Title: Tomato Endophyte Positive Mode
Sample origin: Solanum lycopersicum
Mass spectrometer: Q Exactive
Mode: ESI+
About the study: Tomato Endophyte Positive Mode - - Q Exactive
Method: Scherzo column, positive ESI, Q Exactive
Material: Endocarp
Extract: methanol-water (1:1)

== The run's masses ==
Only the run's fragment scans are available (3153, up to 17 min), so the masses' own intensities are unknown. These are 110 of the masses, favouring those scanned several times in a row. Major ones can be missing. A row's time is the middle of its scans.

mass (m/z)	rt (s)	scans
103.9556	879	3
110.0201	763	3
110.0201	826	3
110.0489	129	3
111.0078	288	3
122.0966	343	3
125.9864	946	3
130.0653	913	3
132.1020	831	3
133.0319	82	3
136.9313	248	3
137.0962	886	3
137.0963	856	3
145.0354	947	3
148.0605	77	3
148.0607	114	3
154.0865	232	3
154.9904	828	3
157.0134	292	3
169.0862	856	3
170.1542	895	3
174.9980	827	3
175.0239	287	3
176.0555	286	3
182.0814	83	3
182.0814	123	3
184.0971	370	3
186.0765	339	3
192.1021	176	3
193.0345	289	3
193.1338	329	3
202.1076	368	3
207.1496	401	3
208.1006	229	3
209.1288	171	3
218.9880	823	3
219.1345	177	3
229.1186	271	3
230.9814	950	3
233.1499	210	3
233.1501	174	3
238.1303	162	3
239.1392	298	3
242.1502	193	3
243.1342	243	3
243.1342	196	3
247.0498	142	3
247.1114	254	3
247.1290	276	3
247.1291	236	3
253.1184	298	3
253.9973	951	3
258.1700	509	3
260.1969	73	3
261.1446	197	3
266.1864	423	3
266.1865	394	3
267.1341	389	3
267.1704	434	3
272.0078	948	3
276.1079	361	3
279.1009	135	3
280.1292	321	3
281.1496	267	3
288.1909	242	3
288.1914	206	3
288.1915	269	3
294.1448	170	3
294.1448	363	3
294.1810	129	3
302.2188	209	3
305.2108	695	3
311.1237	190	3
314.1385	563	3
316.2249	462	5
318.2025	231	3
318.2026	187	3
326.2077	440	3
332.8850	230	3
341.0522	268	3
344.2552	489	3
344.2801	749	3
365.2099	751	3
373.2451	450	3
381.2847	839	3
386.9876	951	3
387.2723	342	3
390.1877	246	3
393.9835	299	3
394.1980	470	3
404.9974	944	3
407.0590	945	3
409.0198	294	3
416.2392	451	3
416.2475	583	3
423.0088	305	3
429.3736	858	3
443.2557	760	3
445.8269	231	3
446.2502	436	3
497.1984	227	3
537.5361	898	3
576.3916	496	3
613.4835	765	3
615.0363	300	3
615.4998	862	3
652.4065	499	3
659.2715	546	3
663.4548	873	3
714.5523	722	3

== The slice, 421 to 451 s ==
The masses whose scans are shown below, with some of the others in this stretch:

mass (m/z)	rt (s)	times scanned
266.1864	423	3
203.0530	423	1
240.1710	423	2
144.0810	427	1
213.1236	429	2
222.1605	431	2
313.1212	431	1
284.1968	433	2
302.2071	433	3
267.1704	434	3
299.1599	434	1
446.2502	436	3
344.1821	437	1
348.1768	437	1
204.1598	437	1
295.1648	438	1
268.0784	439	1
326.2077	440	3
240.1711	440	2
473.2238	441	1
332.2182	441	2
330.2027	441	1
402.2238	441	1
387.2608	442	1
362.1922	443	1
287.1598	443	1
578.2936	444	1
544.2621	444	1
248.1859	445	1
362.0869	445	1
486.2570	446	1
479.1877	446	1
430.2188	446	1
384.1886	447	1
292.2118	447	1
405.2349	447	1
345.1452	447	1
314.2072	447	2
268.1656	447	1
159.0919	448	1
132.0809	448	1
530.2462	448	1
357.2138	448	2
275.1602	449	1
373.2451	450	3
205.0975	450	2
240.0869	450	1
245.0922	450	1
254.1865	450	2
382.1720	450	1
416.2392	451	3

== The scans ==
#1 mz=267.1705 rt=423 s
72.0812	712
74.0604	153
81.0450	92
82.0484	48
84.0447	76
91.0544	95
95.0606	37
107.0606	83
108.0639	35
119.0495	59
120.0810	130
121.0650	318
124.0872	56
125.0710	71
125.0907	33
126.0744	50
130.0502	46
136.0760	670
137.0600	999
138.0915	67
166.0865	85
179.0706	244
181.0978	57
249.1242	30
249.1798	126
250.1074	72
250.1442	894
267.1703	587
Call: Ion formula C14H23N2O3+; adduct and structure open.
Fragment ions: m/z 72.0812 C4H10N+ | m/z 74.0604 C3H8NO+ | m/z 81.0450 C4H5N2+ | m/z 84.0447 C4H6NO+ | m/z 91.0544 C7H7+ | m/z 107.0606 C6H7N2+ | m/z 119.0495 C8H7O+ | m/z 120.0810 C8H10N+ | m/z 121.0650 C8H9O+ | m/z 125.0710 C6H9N2O+ | m/z 130.0502 C5H8NO3+ | m/z 136.0760 C8H10NO+ | m/z 137.0600 C8H9O2+ | m/z 138.0915 C8H12NO+ | m/z 166.0865 C9H12NO2+ | m/z 179.0706 C10H11O3+ | m/z 181.0978 C9H13N2O2+ | m/z 250.1442 C14H20NO3+ | m/z 267.1703 C14H23N2O3+ (precursor)

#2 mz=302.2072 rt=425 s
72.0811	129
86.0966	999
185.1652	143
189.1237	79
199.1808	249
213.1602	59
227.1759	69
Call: Ion C14H28N3O4+, likely [M+H]+ of C14H27N3O4; structure open.
Fragment ions: m/z 72.0811 C4H10N+ | m/z 86.0966 C5H12N+ | m/z 185.1652 C10H21N2O+ | m/z 189.1237 C8H17N2O3+ | m/z 199.1808 C11H23N2O+ | m/z 213.1602 C11H21N2O2+ | m/z 227.1759 C12H23N2O2+

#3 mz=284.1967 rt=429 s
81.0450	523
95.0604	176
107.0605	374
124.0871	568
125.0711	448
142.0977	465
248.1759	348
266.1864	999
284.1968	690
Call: Ion formula C14H26N3O3+; adduct and structure open.
Fragment ions: m/z 81.0450 C4H5N2+ | m/z 95.0604 C5H7N2+ | m/z 107.0605 C6H7N2+ | m/z 124.0871 C6H10N3+ | m/z 125.0711 C6H9N2O+ | m/z 142.0977 C6H12N3O+ | m/z 248.1759 C14H22N3O+ | m/z 266.1864 C14H24N3O2+ | m/z 284.1968 C14H26N3O3+ (precursor)

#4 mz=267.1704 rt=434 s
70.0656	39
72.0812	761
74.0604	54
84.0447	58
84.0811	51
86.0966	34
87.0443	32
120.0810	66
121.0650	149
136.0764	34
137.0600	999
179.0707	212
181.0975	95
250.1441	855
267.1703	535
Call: Ion C14H23N2O3+, likely [M+H]+ of C14H22N2O3; structure open. Likely class: Phenols.
Fragment ions: m/z 72.0812 C4H10N+ | m/z 74.0604 C3H8NO+ | m/z 84.0447 C4H6NO+ | m/z 84.0811 C5H10N+ | m/z 120.0810 C8H10N+ | m/z 121.0650 C8H9O+ | m/z 137.0600 C8H9O2+ | m/z 179.0707 C10H11O3+ | m/z 181.0975 C9H13N2O2+ | m/z 250.1441 C14H20NO3+ | m/z 267.1703 C14H23N2O3+ (precursor)
Candidates for C14H22N2O3 [M+H]+, with the chance of each: COc1cc(CCC(=O)NCCCCN)ccc1O (58%) | other (42%)

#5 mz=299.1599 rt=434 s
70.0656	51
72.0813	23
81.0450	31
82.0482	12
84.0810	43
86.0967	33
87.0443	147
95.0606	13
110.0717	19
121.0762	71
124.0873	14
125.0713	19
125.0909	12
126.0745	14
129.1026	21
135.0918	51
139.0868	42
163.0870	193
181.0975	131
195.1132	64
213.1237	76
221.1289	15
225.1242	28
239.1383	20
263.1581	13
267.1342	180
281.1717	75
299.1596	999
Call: Best ion formula, uncertain: C14H23N2O5+.
Fragment ions: m/z 70.0656 C4H8N+ | m/z 72.0813 C4H10N+ | m/z 81.0450 C4H5N2+ | m/z 84.0810 C5H10N+ | m/z 86.0967 C5H12N+ | m/z 87.0443 C4H7O2+ | m/z 95.0606 C5H7N2+ | m/z 121.0762 C7H9N2+ | m/z 125.0713 C6H9N2O+ | m/z 129.1026 C6H13N2O+ | m/z 135.0918 C8H11N2+ | m/z 139.0868 C7H11N2O+ | m/z 163.0870 C9H11N2O+ | m/z 181.0975 C9H13N2O2+ | m/z 195.1132 C10H15N2O2+ | m/z 213.1237 C10H17N2O3+ | m/z 221.1289 C12H17N2O2+ | m/z 225.1242 C11H17N2O3+ | m/z 239.1383 C12H19N2O3+ | m/z 267.1342 C13H19N2O4+ | m/z 299.1596 C14H23N2O5+ (precursor)

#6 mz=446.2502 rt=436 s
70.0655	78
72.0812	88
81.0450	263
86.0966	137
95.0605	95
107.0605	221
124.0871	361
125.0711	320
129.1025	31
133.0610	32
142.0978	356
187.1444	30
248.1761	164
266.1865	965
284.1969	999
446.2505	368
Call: Ion C20H36N3O8+, likely [M+H]+ of C20H35N3O8; structure open.
Fragment ions: m/z 70.0655 C4H8N+ | m/z 72.0812 C4H10N+ | m/z 81.0450 C4H5N2+ | m/z 86.0966 C5H12N+ | m/z 95.0605 C5H7N2+ | m/z 107.0605 C6H7N2+ | m/z 124.0871 C6H10N3+ | m/z 125.0711 C6H9N2O+ | m/z 142.0978 C6H12N3O+ | m/z 248.1761 C14H22N3O+ | m/z 266.1865 C14H24N3O2+ | m/z 284.1969 C14H26N3O3+ | m/z 446.2505 C20H36N3O8+ (precursor)

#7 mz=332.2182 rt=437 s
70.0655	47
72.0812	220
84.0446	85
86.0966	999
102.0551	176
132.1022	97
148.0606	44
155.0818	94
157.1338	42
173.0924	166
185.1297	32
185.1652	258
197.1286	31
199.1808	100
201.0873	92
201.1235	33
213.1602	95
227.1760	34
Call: Ion C15H30N3O5+, likely [M+H]+ of C15H29N3O5; structure open.
Fragment ions: m/z 70.0655 C4H8N+ | m/z 72.0812 C4H10N+ | m/z 84.0446 C4H6NO+ | m/z 86.0966 C5H12N+ | m/z 102.0551 C4H8NO2+ | m/z 132.1022 C6H14NO2+ | m/z 148.0606 C5H10NO4+ | m/z 155.0818 C7H11N2O2+ | m/z 157.1338 C8H17N2O+ | m/z 173.0924 C7H13N2O3+ | m/z 185.1652 C10H21N2O+ | m/z 199.1808 C11H23N2O+ | m/z 201.0873 C8H13N2O4+ | m/z 213.1602 C11H21N2O2+
Candidates for C15H29N3O5 [M+H]+, with the chance of each: Ile-Ile-Ser, CCC(C)C(N)C(=O)NC(C(=O)NC(CO)C(=O)O)C(C)CC (9%) | Ile-Leu-Ser, CCC(C)C(N)C(=O)NC(CC(C)C)C(=O)NC(CO)C(=O)O (8%) | Leu-Ile-Ser, CCC(C)C(NC(=O)C(N)CC(C)C)C(=O)NC(CO)C(=O)O (7%) | Leu-Leu-Ser, CC(C)CC(N)C(=O)NC(CC(C)C)C(=O)NC(CO)C(=O)O (5%) | other (71%)

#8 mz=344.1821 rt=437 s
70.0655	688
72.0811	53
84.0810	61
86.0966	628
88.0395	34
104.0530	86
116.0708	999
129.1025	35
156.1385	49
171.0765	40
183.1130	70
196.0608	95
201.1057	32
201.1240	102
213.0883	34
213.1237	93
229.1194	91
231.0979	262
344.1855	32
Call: Ion C15H26N3O6+, likely [M+H]+ of C15H25N3O6; structure open. Likely class: Polypeptides.
Fragment ions: m/z 70.0655 C4H8N+ | m/z 72.0811 C4H10N+ | m/z 84.0810 C5H10N+ | m/z 86.0966 C5H12N+ | m/z 116.0708 C5H10NO2+ | m/z 156.1385 C9H18NO+ | m/z 183.1130 C9H15N2O2+ | m/z 196.0608 C9H10NO4+ | m/z 201.1240 C9H17N2O3+ | m/z 213.1237 C10H17N2O3+ | m/z 229.1194 C10H17N2O4+ | m/z 231.0979 C9H15N2O5+ | m/z 344.1855 C15H26N3O6+ (precursor)
Candidates for C15H25N3O6 [M+H]+, with the chance of each: Ile-Asp-Pro, CCC(C)C(N)C(=O)NC(CC(=O)O)C(=O)N1CCCC1C(=O)O (49%) | Leu-Asp-Pro, CC(C)CC(N)C(=O)NC(CC(=O)O)C(=O)N1CCCC1C(=O)O (11%) | other (40%)

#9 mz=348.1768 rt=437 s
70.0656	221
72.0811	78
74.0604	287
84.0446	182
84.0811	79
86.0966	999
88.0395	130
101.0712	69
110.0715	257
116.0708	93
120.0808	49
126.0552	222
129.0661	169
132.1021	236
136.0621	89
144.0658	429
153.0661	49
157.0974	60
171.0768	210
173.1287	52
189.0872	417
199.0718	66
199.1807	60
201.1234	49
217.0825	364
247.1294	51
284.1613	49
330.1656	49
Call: Ion C14H26N3O7+, likely [M+H]+ of C14H25N3O7; structure open.
Fragment ions: m/z 70.0656 C4H8N+ | m/z 72.0811 C4H10N+ | m/z 74.0604 C3H8NO+ | m/z 84.0446 C4H6NO+ | m/z 84.0811 C5H10N+ | m/z 86.0966 C5H12N+ | m/z 88.0395 C3H6NO2+ | m/z 101.0712 C4H9N2O+ | m/z 110.0715 C5H8N3+ | m/z 116.0708 C5H10NO2+ | m/z 120.0808 C8H10N+ | m/z 126.0552 C6H8NO2+ | m/z 129.0661 C5H9N2O2+ | m/z 132.1021 C6H14NO2+ | m/z 144.0658 C6H10NO3+ | m/z 153.0661 C7H9N2O2+ | m/z 157.0974 C7H13N2O2+ | m/z 171.0768 C7H11N2O3+ | m/z 173.1287 C8H17N2O2+ | m/z 189.0872 C7H13N2O4+ | m/z 199.0718 C8H11N2O4+ | m/z 199.1807 C11H23N2O+ | m/z 201.1234 C9H17N2O3+ | m/z 217.0825 C8H13N2O5+ | m/z 247.1294 C10H19N2O5+ | m/z 284.1613 C13H22N3O4+ | m/z 330.1656 C14H24N3O6+

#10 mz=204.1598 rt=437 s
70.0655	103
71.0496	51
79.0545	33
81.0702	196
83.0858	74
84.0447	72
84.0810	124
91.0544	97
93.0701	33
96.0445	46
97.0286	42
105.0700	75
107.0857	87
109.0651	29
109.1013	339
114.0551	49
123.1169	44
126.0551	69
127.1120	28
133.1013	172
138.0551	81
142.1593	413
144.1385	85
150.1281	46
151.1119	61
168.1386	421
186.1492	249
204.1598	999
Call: Ion formula C10H22NO3+; adduct and structure open.
Fragment ions: m/z 70.0655 C4H8N+ | m/z 71.0496 C4H7O+ | m/z 79.0545 C6H7+ | m/z 81.0702 C6H9+ | m/z 83.0858 C6H11+ | m/z 84.0447 C4H6NO+ | m/z 84.0810 C5H10N+ | m/z 91.0544 C7H7+ | m/z 93.0701 C7H9+ | m/z 96.0445 C5H6NO+ | m/z 97.0286 C5H5O2+ | m/z 105.0700 C8H9+ | m/z 107.0857 C8H11+ | m/z 109.0651 C7H9O+ | m/z 109.1013 C8H13+ | m/z 123.1169 C9H15+ | m/z 127.1120 C8H15O+ | m/z 133.1013 C10H13+ | m/z 142.1593 C9H20N+ | m/z 144.1385 C8H18NO+ | m/z 150.1281 C10H16N+ | m/z 151.1119 C10H15O+ | m/z 168.1386 C10H18NO+ | m/z 186.1492 C10H20NO2+ | m/z 204.1598 C10H22NO3+ (precursor)

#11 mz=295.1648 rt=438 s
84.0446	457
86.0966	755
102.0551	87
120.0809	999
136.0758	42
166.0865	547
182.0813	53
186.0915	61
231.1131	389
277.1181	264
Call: Ion C15H23N2O4+, likely [M+H]+ of C15H22N2O4; structure open. Likely class: Carboxylic acids and derivatives.
Fragment ions: m/z 84.0446 C4H6NO+ | m/z 86.0966 C5H12N+ | m/z 102.0551 C4H8NO2+ | m/z 120.0809 C8H10N+ | m/z 136.0758 C8H10NO+ | m/z 166.0865 C9H12NO2+ | m/z 182.0813 C9H12NO3+ | m/z 186.0915 C12H12NO+ | m/z 231.1131 C13H15N2O2+
Candidates for C15H22N2O4 [M+H]+, with the chance of each: H-Leu-Tyr-OH, CC(C)CC(N)C(=O)NC(Cc1ccc(O)cc1)C(=O)O (19%) | Ile-Tyr, CCC(C)C(N)C(=O)NC(Cc1ccc(O)cc1)C(=O)O (6%) | other (75%)

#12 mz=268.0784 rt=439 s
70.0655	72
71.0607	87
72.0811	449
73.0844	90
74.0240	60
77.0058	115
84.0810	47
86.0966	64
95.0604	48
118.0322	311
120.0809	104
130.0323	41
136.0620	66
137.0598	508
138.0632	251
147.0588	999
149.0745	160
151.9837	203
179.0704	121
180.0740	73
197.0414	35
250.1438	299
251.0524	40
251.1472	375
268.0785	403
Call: By mass alone: 136.0620 C5H6N5+, 86.0966 C5H12N+, 74.0240 C2H4NO2+, 72.0811 C4H10N+, 70.0655 C4H8N+. No formula scored well. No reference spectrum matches.

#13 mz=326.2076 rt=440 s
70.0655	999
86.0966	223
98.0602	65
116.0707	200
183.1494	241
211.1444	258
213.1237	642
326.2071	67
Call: Tentatively Ile-Pro-Pro, CCC(C)C(N)C(=O)N1CCCC1C(=O)N1CCCC1C(=O)O or a related isomer (C16H27N3O4, [M+H]+). Likely class: Polypeptides.
Fragment ions: m/z 70.0655 C4H8N+ | m/z 86.0966 C5H12N+ | m/z 98.0602 C5H8NO+ | m/z 116.0707 C5H10NO2+ | m/z 183.1494 C10H19N2O+ | m/z 211.1444 C11H19N2O2+ | m/z 213.1237 C10H17N2O3+ | m/z 326.2071 C16H28N3O4+ (precursor)

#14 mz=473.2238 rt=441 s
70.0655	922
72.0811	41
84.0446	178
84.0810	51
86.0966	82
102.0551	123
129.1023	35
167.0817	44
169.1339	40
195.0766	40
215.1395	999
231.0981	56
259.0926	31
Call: Best ion formula, uncertain: C20H33N4O9+. This ion alone may not settle the call.
Fragment ions: m/z 70.0655 C4H8N+ | m/z 72.0811 C4H10N+ | m/z 84.0446 C4H6NO+ | m/z 84.0810 C5H10N+ | m/z 86.0966 C5H12N+ | m/z 102.0551 C4H8NO2+ | m/z 167.0817 C8H11N2O2+ | m/z 195.0766 C9H11N2O3+ | m/z 215.1395 C10H19N2O3+ | m/z 231.0981 C9H15N2O5+

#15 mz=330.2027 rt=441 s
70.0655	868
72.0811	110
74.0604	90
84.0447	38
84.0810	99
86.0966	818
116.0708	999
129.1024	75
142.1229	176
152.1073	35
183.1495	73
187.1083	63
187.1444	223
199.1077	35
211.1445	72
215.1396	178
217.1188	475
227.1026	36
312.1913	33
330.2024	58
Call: Ion C15H28N3O5+, likely [M+H]+ of C15H27N3O5; structure open. Likely class: Carboxylic acids and derivatives.
Fragment ions: m/z 70.0655 C4H8N+ | m/z 72.0811 C4H10N+ | m/z 74.0604 C3H8NO+ | m/z 84.0810 C5H10N+ | m/z 86.0966 C5H12N+ | m/z 116.0708 C5H10NO2+ | m/z 129.1024 C6H13N2O+ | m/z 142.1229 C8H16NO+ | m/z 183.1495 C10H19N2O+ | m/z 187.1083 C8H15N2O3+ | m/z 187.1444 C9H19N2O2+ | m/z 211.1445 C11H19N2O2+ | m/z 215.1396 C10H19N2O3+ | m/z 217.1188 C9H17N2O4+ | m/z 330.2024 C15H28N3O5+ (precursor)
Candidates for C15H27N3O5 [M+H]+, with the chance of each: Thr-Ile-Pro, CCC(C)C(NC(=O)C(N)C(C)O)C(=O)N1CCCC1C(=O)O (18%) | Thr-Pro-Ile, CCC(C)C(NC(=O)C1CCCN1C(=O)C(N)C(C)O)C(=O)O (4%) | other (78%)

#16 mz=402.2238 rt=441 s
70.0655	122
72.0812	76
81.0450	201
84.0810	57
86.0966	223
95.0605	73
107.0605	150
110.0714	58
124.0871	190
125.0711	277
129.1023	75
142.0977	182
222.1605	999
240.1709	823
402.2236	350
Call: Ion C18H32N3O7+, likely [M+H]+ of C18H31N3O7; structure open. Likely class: Fatty Acyls.
Fragment ions: m/z 70.0655 C4H8N+ | m/z 72.0812 C4H10N+ | m/z 81.0450 C4H5N2+ | m/z 84.0810 C5H10N+ | m/z 86.0966 C5H12N+ | m/z 95.0605 C5H7N2+ | m/z 107.0605 C6H7N2+ | m/z 110.0714 C5H8N3+ | m/z 124.0871 C6H10N3+ | m/z 125.0711 C6H9N2O+ | m/z 129.1023 C6H13N2O+ | m/z 142.0977 C6H12N3O+ | m/z 222.1605 C12H20N3O+ | m/z 240.1709 C12H22N3O2+ | m/z 402.2236 C18H32N3O7+ (precursor)
Candidates for C18H31N3O7 [M+H]+, with the chance of each: CCCCCC(=O)NC(COC1OC(CO)C(O)C(O)C1O)Cc1cnc[nH]1 (in silico) (21%) | other (79%)

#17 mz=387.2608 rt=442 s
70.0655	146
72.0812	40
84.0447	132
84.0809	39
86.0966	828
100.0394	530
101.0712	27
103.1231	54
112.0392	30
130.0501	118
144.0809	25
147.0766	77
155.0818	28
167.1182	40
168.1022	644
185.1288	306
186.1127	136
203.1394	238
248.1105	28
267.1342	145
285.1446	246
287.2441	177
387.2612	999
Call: Ion C18H35N4O5+, likely [M+H]+ of C18H34N4O5; structure open.
Fragment ions: m/z 70.0655 C4H8N+ | m/z 72.0812 C4H10N+ | m/z 84.0447 C4H6NO+ | m/z 84.0809 C5H10N+ | m/z 86.0966 C5H12N+ | m/z 100.0394 C4H6NO2+ | m/z 103.1231 C5H15N2+ | m/z 130.0501 C5H8NO3+ | m/z 147.0766 C5H11N2O3+ | m/z 167.1182 C9H15N2O+ | m/z 168.1022 C9H14NO2+ | m/z 185.1288 C9H17N2O2+ | m/z 186.1127 C9H16NO3+ | m/z 203.1394 C9H19N2O3+ | m/z 285.1446 C13H21N2O5+ | m/z 287.2441 C14H31N4O2+ | m/z 387.2612 C18H35N4O5+ (precursor)
Candidates for C18H34N4O5 [M+H]+, with the chance of each: CCC(C)C(N)C(=O)NC(C)C(=O)NC(C)C(=O)NC(C(=O)O)C(C)CC (15%) | NCCCCCNC(=O)CCC(=O)NCCCCCNC(=O)CCC(=O)O (5%) | other (80%)

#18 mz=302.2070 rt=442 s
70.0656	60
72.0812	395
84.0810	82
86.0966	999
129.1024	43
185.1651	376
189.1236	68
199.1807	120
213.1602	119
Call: Tentatively Ile-Val-Ala, CCC(C)C(N)C(=O)NC(C(=O)NC(C)C(=O)O)C(C)C or a related isomer (C14H27N3O4, [M+H]+).
Fragment ions: m/z 70.0656 C4H8N+ | m/z 72.0812 C4H10N+ | m/z 84.0810 C5H10N+ | m/z 86.0966 C5H12N+ | m/z 129.1024 C6H13N2O+ | m/z 185.1651 C10H21N2O+ | m/z 189.1236 C8H17N2O3+ | m/z 199.1807 C11H23N2O+ | m/z 213.1602 C11H21N2O2+
Candidates for C14H27N3O4 [M+H]+, with the chance of each: Ile-Val-Ala, CCC(C)C(N)C(=O)NC(C(=O)NC(C)C(=O)O)C(C)C (14%) | Val-Ile-Ala, CCC(C)C(NC(=O)C(N)C(C)C)C(=O)NC(C)C(=O)O (4%) | Leu-Val-Ala, CC(C)CC(N)C(=O)NC(C(=O)NC(C)C(=O)O)C(C)C (3%) | other (79%)

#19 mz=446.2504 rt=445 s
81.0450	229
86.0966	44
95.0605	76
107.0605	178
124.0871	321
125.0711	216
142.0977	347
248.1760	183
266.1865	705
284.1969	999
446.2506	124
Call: Ion C20H36N3O8+, likely [M+H]+ of C20H35N3O8; structure open.
Fragment ions: m/z 81.0450 C4H5N2+ | m/z 86.0966 C5H12N+ | m/z 95.0605 C5H7N2+ | m/z 107.0605 C6H7N2+ | m/z 124.0871 C6H10N3+ | m/z 125.0711 C6H9N2O+ | m/z 142.0977 C6H12N3O+ | m/z 248.1760 C14H22N3O+ | m/z 266.1865 C14H24N3O2+ | m/z 284.1969 C14H26N3O3+ | m/z 446.2506 C20H36N3O8+ (precursor)

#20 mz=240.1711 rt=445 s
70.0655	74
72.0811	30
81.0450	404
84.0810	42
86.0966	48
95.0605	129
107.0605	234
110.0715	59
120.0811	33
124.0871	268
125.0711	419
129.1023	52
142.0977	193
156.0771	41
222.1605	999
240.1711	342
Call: Ion formula C12H22N3O2+; adduct and structure open. Likely class: Fatty Acyls.
Fragment ions: m/z 70.0655 C4H8N+ | m/z 81.0450 C4H5N2+ | m/z 84.0810 C5H10N+ | m/z 86.0966 C5H12N+ | m/z 95.0605 C5H7N2+ | m/z 107.0605 C6H7N2+ | m/z 110.0715 C5H8N3+ | m/z 124.0871 C6H10N3+ | m/z 125.0711 C6H9N2O+ | m/z 129.1023 C6H13N2O+ | m/z 142.0977 C6H12N3O+ | m/z 156.0771 C6H10N3O2+ | m/z 222.1605 C12H20N3O+ | m/z 240.1711 C12H22N3O2+ (precursor)

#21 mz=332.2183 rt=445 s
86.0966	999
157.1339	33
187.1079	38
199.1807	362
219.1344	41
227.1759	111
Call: Ion C15H30N3O5+, likely [M+H]+ of C15H29N3O5; structure open.
Fragment ions: m/z 86.0966 C5H12N+ | m/z 199.1807 C11H23N2O+ | m/z 219.1344 C9H19N2O4+ | m/z 227.1759 C12H23N2O2+
Candidates for C15H29N3O5 [M+H]+, with the chance of each: Ile-Ile-Ser, CCC(C)C(N)C(=O)NC(C(=O)NC(CO)C(=O)O)C(C)CC (9%) | Ile-Leu-Ser, CCC(C)C(N)C(=O)NC(CC(C)C)C(=O)NC(CO)C(=O)O (8%) | Leu-Ile-Ser, CCC(C)C(NC(=O)C(N)CC(C)C)C(=O)NC(CO)C(=O)O (7%) | Leu-Leu-Ser, CC(C)CC(N)C(=O)NC(CC(C)C)C(=O)NC(CO)C(=O)O (5%) | other (71%)

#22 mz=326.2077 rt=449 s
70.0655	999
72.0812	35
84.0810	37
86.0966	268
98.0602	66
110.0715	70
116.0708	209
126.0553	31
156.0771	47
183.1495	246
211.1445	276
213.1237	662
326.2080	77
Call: Tentatively Ile-Pro-Pro, CCC(C)C(N)C(=O)N1CCCC1C(=O)N1CCCC1C(=O)O or a related isomer (C16H27N3O4, [M+H]+). Likely class: Polypeptides.
Fragment ions: m/z 70.0655 C4H8N+ | m/z 86.0966 C5H12N+ | m/z 98.0602 C5H8NO+ | m/z 110.0715 C5H8N3+ | m/z 116.0708 C5H10NO2+ | m/z 156.0771 C6H10N3O2+ | m/z 183.1495 C10H19N2O+ | m/z 211.1445 C11H19N2O2+ | m/z 213.1237 C10H17N2O3+ | m/z 326.2080 C16H28N3O4+ (precursor)

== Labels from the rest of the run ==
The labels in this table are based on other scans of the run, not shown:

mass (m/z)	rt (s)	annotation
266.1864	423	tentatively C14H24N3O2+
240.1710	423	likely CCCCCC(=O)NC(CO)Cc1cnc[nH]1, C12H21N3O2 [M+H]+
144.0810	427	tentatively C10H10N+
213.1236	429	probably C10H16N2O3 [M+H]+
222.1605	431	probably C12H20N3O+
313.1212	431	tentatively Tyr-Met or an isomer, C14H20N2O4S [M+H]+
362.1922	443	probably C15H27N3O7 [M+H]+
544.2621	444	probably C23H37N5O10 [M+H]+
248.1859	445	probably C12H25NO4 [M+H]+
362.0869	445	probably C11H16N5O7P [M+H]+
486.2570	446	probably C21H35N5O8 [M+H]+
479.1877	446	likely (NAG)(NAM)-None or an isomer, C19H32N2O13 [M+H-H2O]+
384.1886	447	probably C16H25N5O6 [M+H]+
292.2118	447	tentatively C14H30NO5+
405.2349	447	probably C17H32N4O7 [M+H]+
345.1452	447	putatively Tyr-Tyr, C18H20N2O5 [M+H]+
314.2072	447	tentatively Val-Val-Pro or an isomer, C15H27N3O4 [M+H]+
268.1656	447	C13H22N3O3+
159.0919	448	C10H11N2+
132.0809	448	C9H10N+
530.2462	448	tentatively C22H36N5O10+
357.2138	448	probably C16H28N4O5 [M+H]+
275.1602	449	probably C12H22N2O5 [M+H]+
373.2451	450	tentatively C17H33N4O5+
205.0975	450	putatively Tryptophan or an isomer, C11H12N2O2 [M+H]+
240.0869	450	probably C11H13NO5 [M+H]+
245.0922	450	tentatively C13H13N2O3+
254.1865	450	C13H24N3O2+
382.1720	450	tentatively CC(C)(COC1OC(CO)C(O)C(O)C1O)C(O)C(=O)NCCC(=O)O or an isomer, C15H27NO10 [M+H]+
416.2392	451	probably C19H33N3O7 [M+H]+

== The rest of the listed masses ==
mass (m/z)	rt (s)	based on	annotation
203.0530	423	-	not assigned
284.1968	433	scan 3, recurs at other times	C14H26N3O3+ (perhaps background, or a peak's tail)
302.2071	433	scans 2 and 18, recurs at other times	tentatively Ile-Val-Ala or an isomer, C14H27N3O4 [M+H]+ (perhaps background, or a peak's tail)
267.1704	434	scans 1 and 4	probably C14H22N2O3 [M+H]+
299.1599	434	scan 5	tentatively C14H23N2O5+
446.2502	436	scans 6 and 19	probably C20H35N3O8 [M+H]+
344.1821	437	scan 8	probably C15H25N3O6 [M+H]+
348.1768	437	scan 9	probably C14H25N3O7 [M+H]+
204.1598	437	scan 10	C10H22NO3+
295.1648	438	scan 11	probably C15H22N2O4 [M+H]+
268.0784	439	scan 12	not assigned
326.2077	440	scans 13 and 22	tentatively Ile-Pro-Pro or an isomer, C16H27N3O4 [M+H]+
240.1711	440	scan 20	C12H22N3O2+
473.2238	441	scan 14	tentatively C20H33N4O9+
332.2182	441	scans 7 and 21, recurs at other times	probably C15H29N3O5 [M+H]+ (perhaps background, or a peak's tail)
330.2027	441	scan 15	probably C15H27N3O5 [M+H]+
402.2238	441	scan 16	probably C18H31N3O7 [M+H]+
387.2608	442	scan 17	probably C18H34N4O5 [M+H]+
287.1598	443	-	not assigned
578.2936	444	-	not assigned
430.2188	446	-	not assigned